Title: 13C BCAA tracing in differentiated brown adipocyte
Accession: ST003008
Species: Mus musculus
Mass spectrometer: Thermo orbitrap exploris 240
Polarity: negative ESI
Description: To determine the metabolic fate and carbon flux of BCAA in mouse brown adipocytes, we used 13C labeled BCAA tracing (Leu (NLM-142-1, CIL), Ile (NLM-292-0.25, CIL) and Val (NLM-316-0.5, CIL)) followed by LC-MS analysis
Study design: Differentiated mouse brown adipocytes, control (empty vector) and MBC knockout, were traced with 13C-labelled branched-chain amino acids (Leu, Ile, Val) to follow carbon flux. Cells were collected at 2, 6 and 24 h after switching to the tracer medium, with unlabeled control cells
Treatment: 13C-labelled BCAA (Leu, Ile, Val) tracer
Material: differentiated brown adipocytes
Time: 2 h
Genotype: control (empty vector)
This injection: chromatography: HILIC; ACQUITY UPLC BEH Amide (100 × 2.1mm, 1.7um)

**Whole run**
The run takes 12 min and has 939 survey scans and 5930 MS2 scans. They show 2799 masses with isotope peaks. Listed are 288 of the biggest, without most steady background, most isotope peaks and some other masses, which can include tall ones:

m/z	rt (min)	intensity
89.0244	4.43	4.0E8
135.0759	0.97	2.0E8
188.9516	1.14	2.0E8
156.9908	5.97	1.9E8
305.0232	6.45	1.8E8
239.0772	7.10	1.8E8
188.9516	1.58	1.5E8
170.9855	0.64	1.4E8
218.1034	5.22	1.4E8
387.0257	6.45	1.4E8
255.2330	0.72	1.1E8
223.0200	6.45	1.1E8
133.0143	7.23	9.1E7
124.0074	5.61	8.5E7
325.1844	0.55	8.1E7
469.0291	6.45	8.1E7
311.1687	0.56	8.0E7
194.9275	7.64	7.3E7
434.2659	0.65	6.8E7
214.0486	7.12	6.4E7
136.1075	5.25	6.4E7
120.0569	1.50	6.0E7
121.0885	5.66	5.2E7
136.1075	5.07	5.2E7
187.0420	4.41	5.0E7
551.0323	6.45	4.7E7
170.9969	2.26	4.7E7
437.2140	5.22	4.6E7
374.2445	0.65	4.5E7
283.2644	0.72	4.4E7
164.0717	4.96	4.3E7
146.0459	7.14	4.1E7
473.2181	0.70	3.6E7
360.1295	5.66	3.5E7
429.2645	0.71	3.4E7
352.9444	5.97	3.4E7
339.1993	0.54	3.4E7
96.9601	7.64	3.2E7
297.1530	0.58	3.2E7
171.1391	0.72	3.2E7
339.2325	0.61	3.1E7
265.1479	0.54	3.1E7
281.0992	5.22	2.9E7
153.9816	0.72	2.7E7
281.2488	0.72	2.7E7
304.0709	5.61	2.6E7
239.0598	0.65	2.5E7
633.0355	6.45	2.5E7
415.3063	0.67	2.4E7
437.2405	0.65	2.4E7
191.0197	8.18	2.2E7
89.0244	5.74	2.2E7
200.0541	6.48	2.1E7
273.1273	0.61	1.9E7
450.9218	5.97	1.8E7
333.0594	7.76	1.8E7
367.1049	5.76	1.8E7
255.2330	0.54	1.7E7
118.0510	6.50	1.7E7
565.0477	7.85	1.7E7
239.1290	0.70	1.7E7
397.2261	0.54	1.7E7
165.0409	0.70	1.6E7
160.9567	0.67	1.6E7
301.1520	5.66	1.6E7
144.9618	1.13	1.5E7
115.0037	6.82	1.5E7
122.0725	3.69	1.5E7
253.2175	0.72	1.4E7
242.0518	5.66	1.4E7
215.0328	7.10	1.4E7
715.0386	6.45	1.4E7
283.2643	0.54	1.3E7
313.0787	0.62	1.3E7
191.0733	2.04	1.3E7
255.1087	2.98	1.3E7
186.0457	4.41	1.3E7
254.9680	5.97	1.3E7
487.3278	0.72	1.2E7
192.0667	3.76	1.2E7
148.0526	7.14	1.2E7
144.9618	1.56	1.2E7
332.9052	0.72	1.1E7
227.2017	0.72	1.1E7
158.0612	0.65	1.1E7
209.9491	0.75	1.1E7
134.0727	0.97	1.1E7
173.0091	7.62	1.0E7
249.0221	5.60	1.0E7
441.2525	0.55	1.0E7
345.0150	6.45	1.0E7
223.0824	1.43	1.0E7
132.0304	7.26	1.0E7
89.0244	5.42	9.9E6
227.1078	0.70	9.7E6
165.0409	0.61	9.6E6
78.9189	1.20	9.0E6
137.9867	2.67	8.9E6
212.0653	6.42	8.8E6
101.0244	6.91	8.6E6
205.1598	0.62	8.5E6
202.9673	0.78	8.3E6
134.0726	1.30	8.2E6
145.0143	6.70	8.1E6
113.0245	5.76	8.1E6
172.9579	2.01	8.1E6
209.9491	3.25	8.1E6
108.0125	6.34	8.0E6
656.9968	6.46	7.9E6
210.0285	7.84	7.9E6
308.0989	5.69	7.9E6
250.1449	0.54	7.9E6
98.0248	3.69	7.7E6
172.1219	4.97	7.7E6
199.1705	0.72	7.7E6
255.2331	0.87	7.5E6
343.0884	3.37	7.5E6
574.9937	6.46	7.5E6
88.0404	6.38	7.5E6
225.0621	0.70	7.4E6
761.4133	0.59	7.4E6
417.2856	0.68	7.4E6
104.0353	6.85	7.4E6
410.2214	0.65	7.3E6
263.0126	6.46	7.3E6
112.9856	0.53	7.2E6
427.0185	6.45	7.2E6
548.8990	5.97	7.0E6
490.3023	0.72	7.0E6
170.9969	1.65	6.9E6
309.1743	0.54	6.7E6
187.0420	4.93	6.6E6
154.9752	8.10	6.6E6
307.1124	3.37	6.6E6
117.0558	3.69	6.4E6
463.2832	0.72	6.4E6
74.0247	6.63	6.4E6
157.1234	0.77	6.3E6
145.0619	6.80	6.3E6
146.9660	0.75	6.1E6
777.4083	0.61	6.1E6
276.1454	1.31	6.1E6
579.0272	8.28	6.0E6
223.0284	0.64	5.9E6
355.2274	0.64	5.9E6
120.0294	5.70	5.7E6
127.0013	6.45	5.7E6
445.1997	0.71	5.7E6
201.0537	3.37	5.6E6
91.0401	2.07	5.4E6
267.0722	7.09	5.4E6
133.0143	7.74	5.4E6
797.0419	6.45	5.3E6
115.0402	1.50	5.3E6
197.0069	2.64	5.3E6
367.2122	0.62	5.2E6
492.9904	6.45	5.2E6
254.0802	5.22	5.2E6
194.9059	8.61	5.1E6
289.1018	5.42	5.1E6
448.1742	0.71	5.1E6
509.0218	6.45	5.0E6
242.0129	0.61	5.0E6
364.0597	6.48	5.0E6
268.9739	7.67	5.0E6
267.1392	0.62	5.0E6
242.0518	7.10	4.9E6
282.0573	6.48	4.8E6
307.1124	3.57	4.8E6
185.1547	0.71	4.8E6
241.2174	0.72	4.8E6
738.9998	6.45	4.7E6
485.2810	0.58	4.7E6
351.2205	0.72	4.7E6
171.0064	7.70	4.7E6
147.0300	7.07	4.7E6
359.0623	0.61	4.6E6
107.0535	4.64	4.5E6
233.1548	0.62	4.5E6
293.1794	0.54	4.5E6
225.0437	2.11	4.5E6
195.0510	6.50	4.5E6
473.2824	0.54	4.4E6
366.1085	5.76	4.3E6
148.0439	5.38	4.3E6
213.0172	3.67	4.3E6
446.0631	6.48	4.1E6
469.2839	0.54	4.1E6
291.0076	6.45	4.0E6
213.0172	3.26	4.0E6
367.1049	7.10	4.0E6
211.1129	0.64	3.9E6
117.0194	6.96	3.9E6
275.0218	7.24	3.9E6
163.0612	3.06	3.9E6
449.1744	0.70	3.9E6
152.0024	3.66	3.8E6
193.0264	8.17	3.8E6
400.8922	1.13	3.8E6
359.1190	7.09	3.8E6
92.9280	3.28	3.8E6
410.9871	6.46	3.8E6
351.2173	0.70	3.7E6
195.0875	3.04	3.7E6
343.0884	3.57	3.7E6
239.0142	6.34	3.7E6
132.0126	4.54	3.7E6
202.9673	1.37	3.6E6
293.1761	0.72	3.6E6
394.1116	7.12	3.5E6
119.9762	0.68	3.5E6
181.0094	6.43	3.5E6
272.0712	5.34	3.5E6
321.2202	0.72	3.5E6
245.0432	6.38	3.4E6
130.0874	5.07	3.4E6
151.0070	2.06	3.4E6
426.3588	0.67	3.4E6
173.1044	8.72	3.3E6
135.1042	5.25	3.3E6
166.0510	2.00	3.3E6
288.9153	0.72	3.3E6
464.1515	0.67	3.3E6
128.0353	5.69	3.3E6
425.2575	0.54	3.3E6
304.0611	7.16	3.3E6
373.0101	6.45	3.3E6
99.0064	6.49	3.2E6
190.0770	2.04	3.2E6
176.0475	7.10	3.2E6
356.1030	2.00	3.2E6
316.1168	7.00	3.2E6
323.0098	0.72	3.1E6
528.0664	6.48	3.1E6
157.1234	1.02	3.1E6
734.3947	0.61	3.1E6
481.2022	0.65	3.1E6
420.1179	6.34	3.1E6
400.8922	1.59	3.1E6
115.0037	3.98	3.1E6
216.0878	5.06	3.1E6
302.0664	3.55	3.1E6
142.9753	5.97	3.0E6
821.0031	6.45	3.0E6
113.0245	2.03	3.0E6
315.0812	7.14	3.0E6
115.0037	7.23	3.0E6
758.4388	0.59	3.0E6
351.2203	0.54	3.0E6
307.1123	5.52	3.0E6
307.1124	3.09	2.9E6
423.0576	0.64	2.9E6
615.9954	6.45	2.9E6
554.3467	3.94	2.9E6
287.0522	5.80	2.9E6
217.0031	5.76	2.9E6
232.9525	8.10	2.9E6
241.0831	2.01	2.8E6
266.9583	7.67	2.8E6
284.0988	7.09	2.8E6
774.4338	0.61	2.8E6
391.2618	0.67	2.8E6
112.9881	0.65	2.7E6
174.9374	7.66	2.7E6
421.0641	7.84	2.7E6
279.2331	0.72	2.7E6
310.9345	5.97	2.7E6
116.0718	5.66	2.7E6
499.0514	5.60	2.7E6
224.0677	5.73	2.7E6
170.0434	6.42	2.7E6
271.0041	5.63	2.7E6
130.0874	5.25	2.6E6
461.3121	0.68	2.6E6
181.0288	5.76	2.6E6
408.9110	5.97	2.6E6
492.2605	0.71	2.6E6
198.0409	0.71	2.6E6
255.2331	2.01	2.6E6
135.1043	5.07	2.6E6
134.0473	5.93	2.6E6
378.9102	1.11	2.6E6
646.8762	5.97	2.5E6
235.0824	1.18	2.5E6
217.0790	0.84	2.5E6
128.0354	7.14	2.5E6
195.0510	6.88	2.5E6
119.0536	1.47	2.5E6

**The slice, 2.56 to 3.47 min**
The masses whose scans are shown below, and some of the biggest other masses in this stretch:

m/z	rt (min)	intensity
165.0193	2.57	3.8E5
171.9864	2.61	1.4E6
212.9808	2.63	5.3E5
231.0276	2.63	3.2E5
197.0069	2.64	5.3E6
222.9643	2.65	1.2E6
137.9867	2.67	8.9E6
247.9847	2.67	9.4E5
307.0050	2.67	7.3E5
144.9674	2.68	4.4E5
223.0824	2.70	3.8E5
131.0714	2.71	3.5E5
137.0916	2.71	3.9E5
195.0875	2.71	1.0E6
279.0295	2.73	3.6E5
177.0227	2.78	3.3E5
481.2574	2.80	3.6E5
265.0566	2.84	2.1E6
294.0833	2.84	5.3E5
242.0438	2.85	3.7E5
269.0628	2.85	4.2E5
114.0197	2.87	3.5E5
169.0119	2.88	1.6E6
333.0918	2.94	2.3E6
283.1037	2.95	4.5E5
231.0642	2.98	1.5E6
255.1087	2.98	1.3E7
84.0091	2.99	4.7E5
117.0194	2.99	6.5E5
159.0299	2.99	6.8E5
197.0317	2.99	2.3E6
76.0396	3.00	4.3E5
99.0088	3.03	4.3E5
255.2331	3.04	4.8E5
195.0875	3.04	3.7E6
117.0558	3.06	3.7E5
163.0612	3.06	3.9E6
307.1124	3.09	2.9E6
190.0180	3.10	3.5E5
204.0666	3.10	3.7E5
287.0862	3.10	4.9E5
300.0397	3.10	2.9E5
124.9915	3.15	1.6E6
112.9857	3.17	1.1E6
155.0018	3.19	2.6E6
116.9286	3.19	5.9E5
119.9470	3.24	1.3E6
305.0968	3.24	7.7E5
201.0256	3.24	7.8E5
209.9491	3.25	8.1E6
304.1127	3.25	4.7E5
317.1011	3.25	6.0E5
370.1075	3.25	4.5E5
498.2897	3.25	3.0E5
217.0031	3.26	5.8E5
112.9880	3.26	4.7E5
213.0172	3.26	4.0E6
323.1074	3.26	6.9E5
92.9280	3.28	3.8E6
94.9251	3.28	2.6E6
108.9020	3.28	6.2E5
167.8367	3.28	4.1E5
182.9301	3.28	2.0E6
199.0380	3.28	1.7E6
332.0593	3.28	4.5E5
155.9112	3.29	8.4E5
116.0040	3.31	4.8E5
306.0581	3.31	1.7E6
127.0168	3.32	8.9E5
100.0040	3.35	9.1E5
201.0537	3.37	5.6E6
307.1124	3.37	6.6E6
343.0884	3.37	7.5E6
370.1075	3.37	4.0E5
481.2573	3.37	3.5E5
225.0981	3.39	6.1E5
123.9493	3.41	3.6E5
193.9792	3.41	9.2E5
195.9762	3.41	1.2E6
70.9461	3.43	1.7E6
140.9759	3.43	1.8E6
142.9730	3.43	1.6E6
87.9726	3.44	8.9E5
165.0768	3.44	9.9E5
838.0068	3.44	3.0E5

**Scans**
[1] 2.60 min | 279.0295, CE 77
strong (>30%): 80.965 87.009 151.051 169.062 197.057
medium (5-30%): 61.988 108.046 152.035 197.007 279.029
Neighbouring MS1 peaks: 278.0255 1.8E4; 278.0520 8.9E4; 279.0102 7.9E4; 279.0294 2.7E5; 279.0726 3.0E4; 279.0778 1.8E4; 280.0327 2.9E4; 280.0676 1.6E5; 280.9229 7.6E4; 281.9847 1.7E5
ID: Formula candidates: C8H11N2O7S- 0.63. Under C8H11N2O7S-: assigned product ions: 197.057 C8H9N2O4-, 169.062 C7H9N2O3-, 152.035 C7H6NO3-, 151.051 C7H7N2O2-, 108.046 C6H6NO-, 87.009 C3H3O3-, 80.965 HO3S-. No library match.

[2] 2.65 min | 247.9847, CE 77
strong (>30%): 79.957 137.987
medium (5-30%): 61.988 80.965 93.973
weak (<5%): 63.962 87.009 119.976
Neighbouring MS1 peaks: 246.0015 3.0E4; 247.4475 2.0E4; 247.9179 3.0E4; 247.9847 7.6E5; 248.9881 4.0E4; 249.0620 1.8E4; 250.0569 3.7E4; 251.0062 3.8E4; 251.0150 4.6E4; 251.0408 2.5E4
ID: Likely inorganic or metal-containing ion. Confidence 0.80.

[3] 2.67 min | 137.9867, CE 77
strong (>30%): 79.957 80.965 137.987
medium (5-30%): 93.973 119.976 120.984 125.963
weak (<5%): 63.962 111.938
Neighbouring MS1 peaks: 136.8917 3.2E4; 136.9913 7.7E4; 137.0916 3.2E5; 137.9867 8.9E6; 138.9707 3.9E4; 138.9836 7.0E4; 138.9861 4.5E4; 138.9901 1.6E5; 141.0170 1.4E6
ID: [M-H]- of C2H5NO4S; best candidate, uncertain: 2-nitrosoethanesulfonic acid, O=NCCS(=O)(=O)O. Confidence 0.52. Class: Organic sulfonic acids and derivatives.
Possible structures for C2H5NO4S [M-H]- (probability):
2-nitrosoethanesulfonic acid, O=NCCS(=O)(=O)O: 0.52
not listed: 0.48
Peaks:
137.987: C2H4NO4S- precursor
119.976: C2H2NO3S- loss of H2O
80.965: HO3S- loss of C2H3NO

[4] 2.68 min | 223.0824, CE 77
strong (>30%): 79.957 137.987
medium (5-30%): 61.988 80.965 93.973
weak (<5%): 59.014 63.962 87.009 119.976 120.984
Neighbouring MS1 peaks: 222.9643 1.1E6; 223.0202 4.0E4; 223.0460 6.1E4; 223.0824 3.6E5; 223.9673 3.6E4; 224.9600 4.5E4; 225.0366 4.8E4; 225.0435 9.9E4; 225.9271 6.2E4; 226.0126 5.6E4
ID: Likely inorganic or metal-containing ion. Confidence 0.80. The spectrum may be mixed.

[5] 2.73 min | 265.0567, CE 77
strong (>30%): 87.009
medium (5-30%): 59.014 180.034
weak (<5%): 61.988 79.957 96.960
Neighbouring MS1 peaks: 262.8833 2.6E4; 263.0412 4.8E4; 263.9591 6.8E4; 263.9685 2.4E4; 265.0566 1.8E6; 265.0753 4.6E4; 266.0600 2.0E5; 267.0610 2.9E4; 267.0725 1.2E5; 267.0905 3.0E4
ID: Ion formula probably C9H13O9-. Confidence 0.79.
Possible structures for C9H14O9 [M-H]- (probability):
CC(=O)C(=O)OC1(O)OC(CO)C(O)C(O)C1O: 0.27
not listed: 0.73
Peaks:
87.009: C3H3O3-
59.014: C2H3O2-

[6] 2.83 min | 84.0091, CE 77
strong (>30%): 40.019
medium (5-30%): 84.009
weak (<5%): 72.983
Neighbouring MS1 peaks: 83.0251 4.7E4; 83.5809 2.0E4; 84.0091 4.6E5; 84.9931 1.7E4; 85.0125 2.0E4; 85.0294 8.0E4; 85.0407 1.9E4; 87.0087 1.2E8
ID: Composition C3H2NO2-; not identified further. A better scan would help confirm this. Confidence 0.98.
Possible structures for C3H3NO2 [M-H]- (probability):
Cyanoacetic acid, N#CCC(=O)O: 0.37
not listed: 0.63
Peaks:
84.009: C3H2NO2- precursor
40.019: C2H2N- loss of CO2

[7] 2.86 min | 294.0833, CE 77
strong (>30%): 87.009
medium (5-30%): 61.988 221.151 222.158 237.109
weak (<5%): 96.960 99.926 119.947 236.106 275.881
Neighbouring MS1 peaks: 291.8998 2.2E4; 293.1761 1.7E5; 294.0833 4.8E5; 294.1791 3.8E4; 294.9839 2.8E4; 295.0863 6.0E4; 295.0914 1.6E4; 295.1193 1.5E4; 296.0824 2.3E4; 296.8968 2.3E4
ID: Small ions: 87.009 C3H3O3-. Formula candidates: C10H16NO9- 0.49. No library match.

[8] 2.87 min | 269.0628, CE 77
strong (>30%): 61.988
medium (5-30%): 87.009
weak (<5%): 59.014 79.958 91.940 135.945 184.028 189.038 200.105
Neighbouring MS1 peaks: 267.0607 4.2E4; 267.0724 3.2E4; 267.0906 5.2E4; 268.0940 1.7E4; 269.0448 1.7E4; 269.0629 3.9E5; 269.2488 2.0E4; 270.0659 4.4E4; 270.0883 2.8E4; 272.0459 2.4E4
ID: Small ions: 87.009 C3H3O3-. Formula candidates: C7H13N2O9- 0.60. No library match.

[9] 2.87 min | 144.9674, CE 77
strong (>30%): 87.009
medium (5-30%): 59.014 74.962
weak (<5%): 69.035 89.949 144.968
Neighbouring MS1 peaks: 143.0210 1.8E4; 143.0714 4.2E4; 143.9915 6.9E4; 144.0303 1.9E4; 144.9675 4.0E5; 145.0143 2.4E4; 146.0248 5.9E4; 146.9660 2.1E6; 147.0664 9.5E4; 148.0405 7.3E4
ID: No confident formula. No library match.

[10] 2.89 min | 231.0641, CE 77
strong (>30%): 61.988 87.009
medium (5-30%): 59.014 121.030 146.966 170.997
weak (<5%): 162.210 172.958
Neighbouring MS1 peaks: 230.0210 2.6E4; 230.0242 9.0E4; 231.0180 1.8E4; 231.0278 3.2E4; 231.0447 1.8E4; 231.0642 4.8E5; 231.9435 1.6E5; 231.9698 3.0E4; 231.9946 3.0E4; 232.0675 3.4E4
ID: Composition C7H16ClO6-; not identified further. This ion alone may not settle the call. Some main peaks are unassigned, so the spectrum may be mixed.

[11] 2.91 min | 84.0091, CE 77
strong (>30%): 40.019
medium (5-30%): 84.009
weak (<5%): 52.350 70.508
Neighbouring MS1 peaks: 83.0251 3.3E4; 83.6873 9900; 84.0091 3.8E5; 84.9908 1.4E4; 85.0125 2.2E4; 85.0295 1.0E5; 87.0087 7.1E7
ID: Composition C3H2NO2-; not identified further. A better scan would help confirm this. Confidence 0.98.
Possible structures for C3H3NO2 [M-H]- (probability):
Cyanoacetic acid, N#CCC(=O)O: 0.37
not listed: 0.63
Peaks:
84.009: C3H2NO2- precursor
40.019: C2H2N- loss of CO2

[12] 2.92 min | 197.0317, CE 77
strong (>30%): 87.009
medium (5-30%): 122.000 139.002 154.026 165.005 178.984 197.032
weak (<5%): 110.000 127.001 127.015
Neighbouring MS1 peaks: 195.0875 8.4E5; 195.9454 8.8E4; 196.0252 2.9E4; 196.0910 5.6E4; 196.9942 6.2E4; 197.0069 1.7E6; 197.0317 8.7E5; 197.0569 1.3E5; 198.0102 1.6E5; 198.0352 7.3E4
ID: Ion C6H5N4O4-, likely [M-H]- of C6H6N4O4; structure open. Confidence 0.84. The spectrum may be mixed.
Peaks:
197.032: C6H5N4O4- precursor
154.026: C5H4N3O3- loss of HNCO
122.000: C4N3O2- loss of C2H5NO2
87.009: C3H3O3-

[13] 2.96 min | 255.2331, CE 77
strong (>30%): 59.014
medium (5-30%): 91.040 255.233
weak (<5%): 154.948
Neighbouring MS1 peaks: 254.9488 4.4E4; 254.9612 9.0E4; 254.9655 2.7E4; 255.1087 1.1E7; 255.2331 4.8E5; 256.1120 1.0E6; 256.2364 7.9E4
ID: Ion C16H31O2-, likely [M-H]- of C16H32O2; structure open. Confidence 0.78. The spectrum may be mixed.
Possible structures for C16H32O2 [M-H]- (probability):
Tetradecyl acetate, CCCCCCCCCCCCCCOC(C)=O: 0.28
not listed: 0.72
Peaks:
255.233: C16H31O2- precursor
59.014: C2H3O2-

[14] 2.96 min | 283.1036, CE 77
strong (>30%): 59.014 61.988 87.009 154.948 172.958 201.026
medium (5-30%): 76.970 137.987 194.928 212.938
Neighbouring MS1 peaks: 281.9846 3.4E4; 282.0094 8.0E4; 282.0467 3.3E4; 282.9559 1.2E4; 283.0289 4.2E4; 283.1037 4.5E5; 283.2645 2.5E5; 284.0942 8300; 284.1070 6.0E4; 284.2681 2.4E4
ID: Small ions: 87.009 C3H3O3-, 59.014 C2H3O2-. No confident formula. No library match.

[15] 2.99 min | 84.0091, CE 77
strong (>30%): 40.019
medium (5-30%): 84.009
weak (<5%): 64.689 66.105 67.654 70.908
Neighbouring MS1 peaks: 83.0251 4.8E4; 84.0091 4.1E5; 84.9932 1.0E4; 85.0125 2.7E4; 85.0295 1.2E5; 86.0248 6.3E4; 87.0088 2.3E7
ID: Composition C3H2NO2-; not identified further. Confidence 1.00.
Possible structures for C3H3NO2 [M-H]- (probability):
Cyanoacetic acid, N#CCC(=O)O: 0.17
not listed: 0.83
Peaks:
84.009: C3H2NO2- precursor
40.019: C2H2N- loss of CO2

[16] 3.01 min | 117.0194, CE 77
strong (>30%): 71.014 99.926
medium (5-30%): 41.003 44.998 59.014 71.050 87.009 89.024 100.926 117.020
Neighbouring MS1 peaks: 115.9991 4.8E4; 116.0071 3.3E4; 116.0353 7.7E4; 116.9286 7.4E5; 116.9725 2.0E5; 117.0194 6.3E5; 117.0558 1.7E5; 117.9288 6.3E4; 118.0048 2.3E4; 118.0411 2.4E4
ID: Composition C4H5O4-; not identified further. Confidence 0.99. The spectrum may be mixed.
Peaks:
117.020: C4H5O4- precursor
89.024: C3H5O3- loss of CO
87.009: C3H3O3- loss of CH2O
71.014: C3H3O2- loss of CH2O2
59.014: C2H3O2- loss of C2H2O2
44.998: CHO2- loss of C3H4O2
41.003: C2HO- loss of C2H4O3

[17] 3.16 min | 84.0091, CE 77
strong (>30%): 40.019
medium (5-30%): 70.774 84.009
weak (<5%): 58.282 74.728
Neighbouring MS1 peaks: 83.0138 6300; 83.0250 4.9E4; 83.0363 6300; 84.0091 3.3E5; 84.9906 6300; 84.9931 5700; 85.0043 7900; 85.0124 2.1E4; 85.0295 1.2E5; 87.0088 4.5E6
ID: Composition C3H2NO2-; not identified further. A better scan would help confirm this. Confidence 0.98.
Possible structures for C3H3NO2 [M-H]- (probability):
Cyanoacetic acid, N#CCC(=O)O: 0.15
not listed: 0.85
Peaks:
84.009: C3H2NO2- precursor
40.019: C2H2N- loss of CO2

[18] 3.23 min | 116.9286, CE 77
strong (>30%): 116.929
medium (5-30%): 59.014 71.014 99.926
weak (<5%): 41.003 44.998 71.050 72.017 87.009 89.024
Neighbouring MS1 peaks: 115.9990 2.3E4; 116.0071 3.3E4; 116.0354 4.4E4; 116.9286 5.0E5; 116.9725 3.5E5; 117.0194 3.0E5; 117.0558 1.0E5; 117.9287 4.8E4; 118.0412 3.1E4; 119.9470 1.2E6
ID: No confident formula. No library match. The spectrum may be mixed.

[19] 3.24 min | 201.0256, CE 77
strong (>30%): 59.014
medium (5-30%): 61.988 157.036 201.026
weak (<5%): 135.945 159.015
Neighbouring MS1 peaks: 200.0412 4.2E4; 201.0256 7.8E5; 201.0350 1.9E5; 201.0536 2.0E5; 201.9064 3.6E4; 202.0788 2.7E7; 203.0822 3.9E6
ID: Formula candidates: C5H13O4S2- 0.12. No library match.

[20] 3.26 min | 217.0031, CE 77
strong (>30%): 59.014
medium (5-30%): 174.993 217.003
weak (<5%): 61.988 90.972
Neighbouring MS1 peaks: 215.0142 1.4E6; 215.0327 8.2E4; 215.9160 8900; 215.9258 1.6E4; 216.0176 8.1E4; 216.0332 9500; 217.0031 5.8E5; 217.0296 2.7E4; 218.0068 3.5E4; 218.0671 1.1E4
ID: Neutral losses: C2H2O to 174.993. Small ions: 59.014 C2H3O2-. Formula candidates: C4H11O6P2- 0.14. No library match.

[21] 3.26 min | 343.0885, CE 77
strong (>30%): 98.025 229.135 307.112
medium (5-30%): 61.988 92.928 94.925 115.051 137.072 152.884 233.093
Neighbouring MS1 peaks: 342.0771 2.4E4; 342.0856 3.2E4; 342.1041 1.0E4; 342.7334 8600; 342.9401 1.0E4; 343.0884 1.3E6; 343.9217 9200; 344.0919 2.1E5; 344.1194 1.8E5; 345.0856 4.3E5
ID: Ion formula probably C15H20ClN2O3S-. This ion alone may not settle the call. Confidence 0.89.
Peaks:
307.112: C15H19N2O3S- loss of HCl
233.093: C12H13N2O3-
229.135: C14H17N2O-
137.072: C7H9N2O-
115.051: C4H7N2O2-
98.025: C4H4NO2-

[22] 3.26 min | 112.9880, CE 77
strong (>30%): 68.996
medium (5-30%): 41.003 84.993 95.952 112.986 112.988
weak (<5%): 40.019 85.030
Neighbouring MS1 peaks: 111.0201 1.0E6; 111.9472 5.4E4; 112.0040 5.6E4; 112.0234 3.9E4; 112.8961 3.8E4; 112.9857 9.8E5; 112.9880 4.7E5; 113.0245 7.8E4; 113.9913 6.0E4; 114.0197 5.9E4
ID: Ion C4HO4-, likely [M-H]- of C4H2O4; structure open.

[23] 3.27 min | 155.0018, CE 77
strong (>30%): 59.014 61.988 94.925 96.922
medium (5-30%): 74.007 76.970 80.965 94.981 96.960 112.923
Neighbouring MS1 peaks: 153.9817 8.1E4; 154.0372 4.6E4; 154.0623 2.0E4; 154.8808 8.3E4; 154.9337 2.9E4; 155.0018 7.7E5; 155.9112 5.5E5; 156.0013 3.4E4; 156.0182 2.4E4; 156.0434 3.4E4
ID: Ion formula probably C3H7O5S-. The call may need more than this one scan. Some main peaks are unassigned, so the spectrum may be mixed.

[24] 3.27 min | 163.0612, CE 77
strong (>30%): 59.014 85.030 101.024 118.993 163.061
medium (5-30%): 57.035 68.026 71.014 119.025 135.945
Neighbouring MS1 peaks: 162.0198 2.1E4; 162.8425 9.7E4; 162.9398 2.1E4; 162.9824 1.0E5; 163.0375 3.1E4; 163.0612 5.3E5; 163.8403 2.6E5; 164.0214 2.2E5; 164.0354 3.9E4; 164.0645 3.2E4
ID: Composition C6H11O5-; not identified further. Confidence 1.00.
Peaks:
163.061: C6H11O5- precursor
101.024: C4H5O3- loss of C2H6O2
85.030: C4H5O2- loss of C2H6O3
71.014: C3H3O2- loss of C3H8O3
59.014: C2H3O2-
57.035: C3H5O-

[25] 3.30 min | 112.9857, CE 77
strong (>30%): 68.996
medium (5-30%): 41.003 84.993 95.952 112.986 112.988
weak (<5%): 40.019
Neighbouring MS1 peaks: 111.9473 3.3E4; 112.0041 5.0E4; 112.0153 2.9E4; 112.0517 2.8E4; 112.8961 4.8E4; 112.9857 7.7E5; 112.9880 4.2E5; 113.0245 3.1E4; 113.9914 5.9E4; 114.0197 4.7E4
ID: Likely Trifluoroacetic acid, O=C(O)C(F)(F)F (C2HF3O2, [M-H]-). Confidence 0.81.
Possible structures for C2HF3O2 [M-H]- (probability):
Trifluoroacetic acid, O=C(O)C(F)(F)F: 0.81
not listed: 0.19
Peaks:
112.986: C2F3O2- precursor
68.996: CF3- loss of CO2

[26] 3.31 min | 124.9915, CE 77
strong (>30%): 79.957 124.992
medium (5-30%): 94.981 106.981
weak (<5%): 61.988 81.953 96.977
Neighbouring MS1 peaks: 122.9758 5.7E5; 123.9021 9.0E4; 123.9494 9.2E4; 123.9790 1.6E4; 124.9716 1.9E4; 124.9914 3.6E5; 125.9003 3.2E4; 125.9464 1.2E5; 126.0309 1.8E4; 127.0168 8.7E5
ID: Likely Isethionic acid, O=S(=O)(O)CCO (C2H6O4S, [M-H]-). Confidence 0.89.
Possible structures for C2H6O4S [M-H]- (probability):
Isethionic acid, O=S(=O)(O)CCO: 0.89
not listed: 0.11
Peaks:
124.992: C2H5O4S- precursor
106.981: C2H3O3S- loss of H2O
94.981: CH3O3S- loss of CH2O

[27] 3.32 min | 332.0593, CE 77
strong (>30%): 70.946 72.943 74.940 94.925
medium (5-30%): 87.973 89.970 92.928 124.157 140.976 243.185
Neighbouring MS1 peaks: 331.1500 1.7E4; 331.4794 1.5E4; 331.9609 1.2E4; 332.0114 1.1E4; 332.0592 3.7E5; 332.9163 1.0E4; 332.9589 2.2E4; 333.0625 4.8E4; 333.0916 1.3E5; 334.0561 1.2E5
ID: Likely inorganic or metal-containing ion. Confidence 0.65.

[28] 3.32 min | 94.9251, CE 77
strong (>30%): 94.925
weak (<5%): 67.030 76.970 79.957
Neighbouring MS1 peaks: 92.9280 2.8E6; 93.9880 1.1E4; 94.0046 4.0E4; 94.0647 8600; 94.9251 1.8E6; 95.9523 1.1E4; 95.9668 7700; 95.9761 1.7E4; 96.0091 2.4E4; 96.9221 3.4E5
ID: Likely inorganic or metal-containing ion. A better scan would help confirm this. Confidence 0.78.

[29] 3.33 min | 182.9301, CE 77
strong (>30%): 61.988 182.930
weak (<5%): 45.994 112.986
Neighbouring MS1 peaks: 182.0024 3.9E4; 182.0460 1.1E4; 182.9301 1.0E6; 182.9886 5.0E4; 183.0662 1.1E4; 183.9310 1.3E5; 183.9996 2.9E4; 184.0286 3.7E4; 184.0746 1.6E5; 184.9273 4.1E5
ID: Likely inorganic or metal-containing ion. Confidence 0.80.

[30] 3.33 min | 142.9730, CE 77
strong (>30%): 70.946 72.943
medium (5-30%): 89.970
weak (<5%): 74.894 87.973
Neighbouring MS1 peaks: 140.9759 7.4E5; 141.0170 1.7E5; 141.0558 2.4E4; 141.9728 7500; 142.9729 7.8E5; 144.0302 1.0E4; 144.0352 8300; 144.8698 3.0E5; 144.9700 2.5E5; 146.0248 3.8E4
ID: Likely inorganic or metal-containing ion. Confidence 0.80.

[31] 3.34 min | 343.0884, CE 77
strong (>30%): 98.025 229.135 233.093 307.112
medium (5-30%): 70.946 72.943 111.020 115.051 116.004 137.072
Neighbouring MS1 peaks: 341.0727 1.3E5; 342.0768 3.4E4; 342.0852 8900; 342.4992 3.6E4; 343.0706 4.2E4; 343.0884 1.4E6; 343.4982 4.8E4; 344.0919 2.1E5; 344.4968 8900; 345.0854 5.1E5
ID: Likely benzylpenilloic acid, CC1(C)SC(CNC(=O)Cc2ccccc2)NC1C(=O)O (C15H20N2O3S, [M+Cl]-). This ion alone may not settle the call. Confidence 0.70.
Peaks:
307.112: C15H19N2O3S- loss of HCl
233.093: C12H13N2O3-
229.135: C14H17N2O-
137.072: C7H9N2O-
115.051: C4H7N2O2-
111.020: C4H3N2O2-
98.025: C4H4NO2-

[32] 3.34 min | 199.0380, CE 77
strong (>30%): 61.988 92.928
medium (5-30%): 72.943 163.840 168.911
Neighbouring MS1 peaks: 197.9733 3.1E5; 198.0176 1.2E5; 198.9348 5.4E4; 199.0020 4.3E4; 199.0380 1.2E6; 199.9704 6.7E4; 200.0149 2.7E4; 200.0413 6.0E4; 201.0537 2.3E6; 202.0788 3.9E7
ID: Likely inorganic or metal-containing ion. Confidence 0.80.

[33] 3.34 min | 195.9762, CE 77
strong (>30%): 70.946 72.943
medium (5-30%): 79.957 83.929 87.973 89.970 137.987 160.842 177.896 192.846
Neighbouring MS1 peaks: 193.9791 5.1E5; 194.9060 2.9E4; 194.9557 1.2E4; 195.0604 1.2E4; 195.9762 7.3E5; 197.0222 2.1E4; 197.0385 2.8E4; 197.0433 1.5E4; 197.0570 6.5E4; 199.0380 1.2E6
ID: Likely inorganic or metal-containing ion. Confidence 0.80.

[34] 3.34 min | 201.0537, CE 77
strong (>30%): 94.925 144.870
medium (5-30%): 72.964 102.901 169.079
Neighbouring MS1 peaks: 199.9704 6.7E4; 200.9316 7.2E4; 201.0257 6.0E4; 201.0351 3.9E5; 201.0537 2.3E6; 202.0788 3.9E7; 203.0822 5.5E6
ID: Ion formula probably C6H14ClO5-. This ion alone may not settle the call. Some main peaks are unassigned, so the spectrum may be mixed.

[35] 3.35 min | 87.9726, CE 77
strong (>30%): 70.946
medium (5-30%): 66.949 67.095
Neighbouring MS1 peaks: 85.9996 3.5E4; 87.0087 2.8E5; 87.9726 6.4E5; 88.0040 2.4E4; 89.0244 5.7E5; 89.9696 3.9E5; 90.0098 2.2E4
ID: Likely inorganic or metal-containing ion. A better scan would help confirm this. Confidence 0.78.

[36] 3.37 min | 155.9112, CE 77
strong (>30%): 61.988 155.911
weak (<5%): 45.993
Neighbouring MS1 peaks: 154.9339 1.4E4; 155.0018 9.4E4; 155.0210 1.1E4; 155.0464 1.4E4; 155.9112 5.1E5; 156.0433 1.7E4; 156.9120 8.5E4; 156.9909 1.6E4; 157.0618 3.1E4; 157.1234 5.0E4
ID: Likely inorganic or metal-containing ion. A better scan would help confirm this. Confidence 0.78.

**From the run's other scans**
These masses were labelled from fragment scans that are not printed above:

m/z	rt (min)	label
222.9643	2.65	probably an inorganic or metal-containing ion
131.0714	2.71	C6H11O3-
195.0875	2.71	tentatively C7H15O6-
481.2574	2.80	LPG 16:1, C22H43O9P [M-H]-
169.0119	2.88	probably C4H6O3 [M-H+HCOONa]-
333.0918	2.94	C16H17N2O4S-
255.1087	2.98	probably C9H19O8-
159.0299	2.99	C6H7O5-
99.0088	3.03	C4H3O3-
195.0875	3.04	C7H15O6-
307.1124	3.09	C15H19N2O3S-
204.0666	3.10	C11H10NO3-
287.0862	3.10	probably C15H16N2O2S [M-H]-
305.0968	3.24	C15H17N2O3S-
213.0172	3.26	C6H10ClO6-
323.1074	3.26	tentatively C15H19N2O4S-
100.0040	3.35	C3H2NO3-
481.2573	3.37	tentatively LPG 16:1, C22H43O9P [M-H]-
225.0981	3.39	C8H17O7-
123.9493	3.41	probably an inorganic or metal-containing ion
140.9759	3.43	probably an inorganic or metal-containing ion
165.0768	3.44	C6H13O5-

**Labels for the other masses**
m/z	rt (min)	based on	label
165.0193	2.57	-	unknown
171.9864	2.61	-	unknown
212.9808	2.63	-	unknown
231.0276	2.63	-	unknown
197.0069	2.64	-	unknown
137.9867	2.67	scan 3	tentatively 2-nitrosoethanesulfonic acid, C2H5NO4S [M-H]-
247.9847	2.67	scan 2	probably an inorganic or metal-containing ion
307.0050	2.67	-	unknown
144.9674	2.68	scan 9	unknown
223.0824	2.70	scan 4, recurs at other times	probably an inorganic or metal-containing ion (perhaps background, or a peak's tail)
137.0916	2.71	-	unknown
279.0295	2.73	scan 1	unknown
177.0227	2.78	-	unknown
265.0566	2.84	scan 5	tentatively C9H13O9-
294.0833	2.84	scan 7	unknown
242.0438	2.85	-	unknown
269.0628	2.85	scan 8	unknown
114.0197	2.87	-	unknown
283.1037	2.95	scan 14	unknown
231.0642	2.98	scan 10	probably C7H16ClO6- (the spectrum may be mixed)
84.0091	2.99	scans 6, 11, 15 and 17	probably C3H2NO2-
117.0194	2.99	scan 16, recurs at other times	C4H5O4- (the spectrum may be mixed) (perhaps background, or a peak's tail)
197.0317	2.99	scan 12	probably C6H6N4O4 [M-H]- (the spectrum may be mixed)
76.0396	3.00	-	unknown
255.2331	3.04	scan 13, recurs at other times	probably C16H32O2 [M-H]- (the spectrum may be mixed) (perhaps background, or a peak's tail)
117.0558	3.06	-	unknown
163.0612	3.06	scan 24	C6H11O5-
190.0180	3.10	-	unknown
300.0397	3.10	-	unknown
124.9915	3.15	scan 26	likely Isethionic acid, C2H6O4S [M-H]-
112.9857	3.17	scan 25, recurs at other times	likely Trifluoroacetic acid, C2HF3O2 [M-H]-, usually a lab contaminant (perhaps background, or a peak's tail)
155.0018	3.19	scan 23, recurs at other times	tentatively C3H7O5S- (the spectrum may be mixed) (perhaps background, or a peak's tail)
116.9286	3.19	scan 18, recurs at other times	unknown (perhaps background, or a peak's tail)
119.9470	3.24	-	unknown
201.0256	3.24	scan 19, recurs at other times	unknown (perhaps background, or a peak's tail)
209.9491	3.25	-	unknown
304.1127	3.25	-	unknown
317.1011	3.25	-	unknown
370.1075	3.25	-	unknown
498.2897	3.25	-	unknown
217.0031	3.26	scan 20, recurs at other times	unknown (perhaps background, or a peak's tail)
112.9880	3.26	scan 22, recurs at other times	probably C4H2O4 [M-H]- (perhaps background, or a peak's tail)
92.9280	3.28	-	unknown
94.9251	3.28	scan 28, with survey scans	probably an isotope peak of 92.9280
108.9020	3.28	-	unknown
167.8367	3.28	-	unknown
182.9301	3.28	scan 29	probably an inorganic or metal-containing ion
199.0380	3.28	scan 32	probably an inorganic or metal-containing ion
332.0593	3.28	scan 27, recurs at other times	probably an inorganic or metal-containing ion (perhaps background, or a peak's tail)
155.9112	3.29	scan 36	probably an inorganic or metal-containing ion
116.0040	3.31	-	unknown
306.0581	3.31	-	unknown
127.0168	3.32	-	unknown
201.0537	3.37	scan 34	tentatively C6H14ClO5- (the spectrum may be mixed)
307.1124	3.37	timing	probably [M-H]- of the molecule that gives 343.0884 (likely benzylpenilloic acid)
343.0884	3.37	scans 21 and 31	likely benzylpenilloic acid, C15H20N2O3S [M+Cl]-
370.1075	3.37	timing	probably [M+NO3]- of the molecule that gives 343.0884 (likely benzylpenilloic acid)
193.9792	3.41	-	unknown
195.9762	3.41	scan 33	probably an inorganic or metal-containing ion
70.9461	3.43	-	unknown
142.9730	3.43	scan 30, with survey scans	probably an isotope peak of 140.9759
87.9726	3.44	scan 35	probably an inorganic or metal-containing ion
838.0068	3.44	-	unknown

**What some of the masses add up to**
- At 3.37 min, 3 masses probably come from one molecule, likely benzylpenilloic acid (C15H20N2O3S): 343.0884 [M+Cl]-, 307.1124 [M-H]- and 370.1075 [M+NO3]-.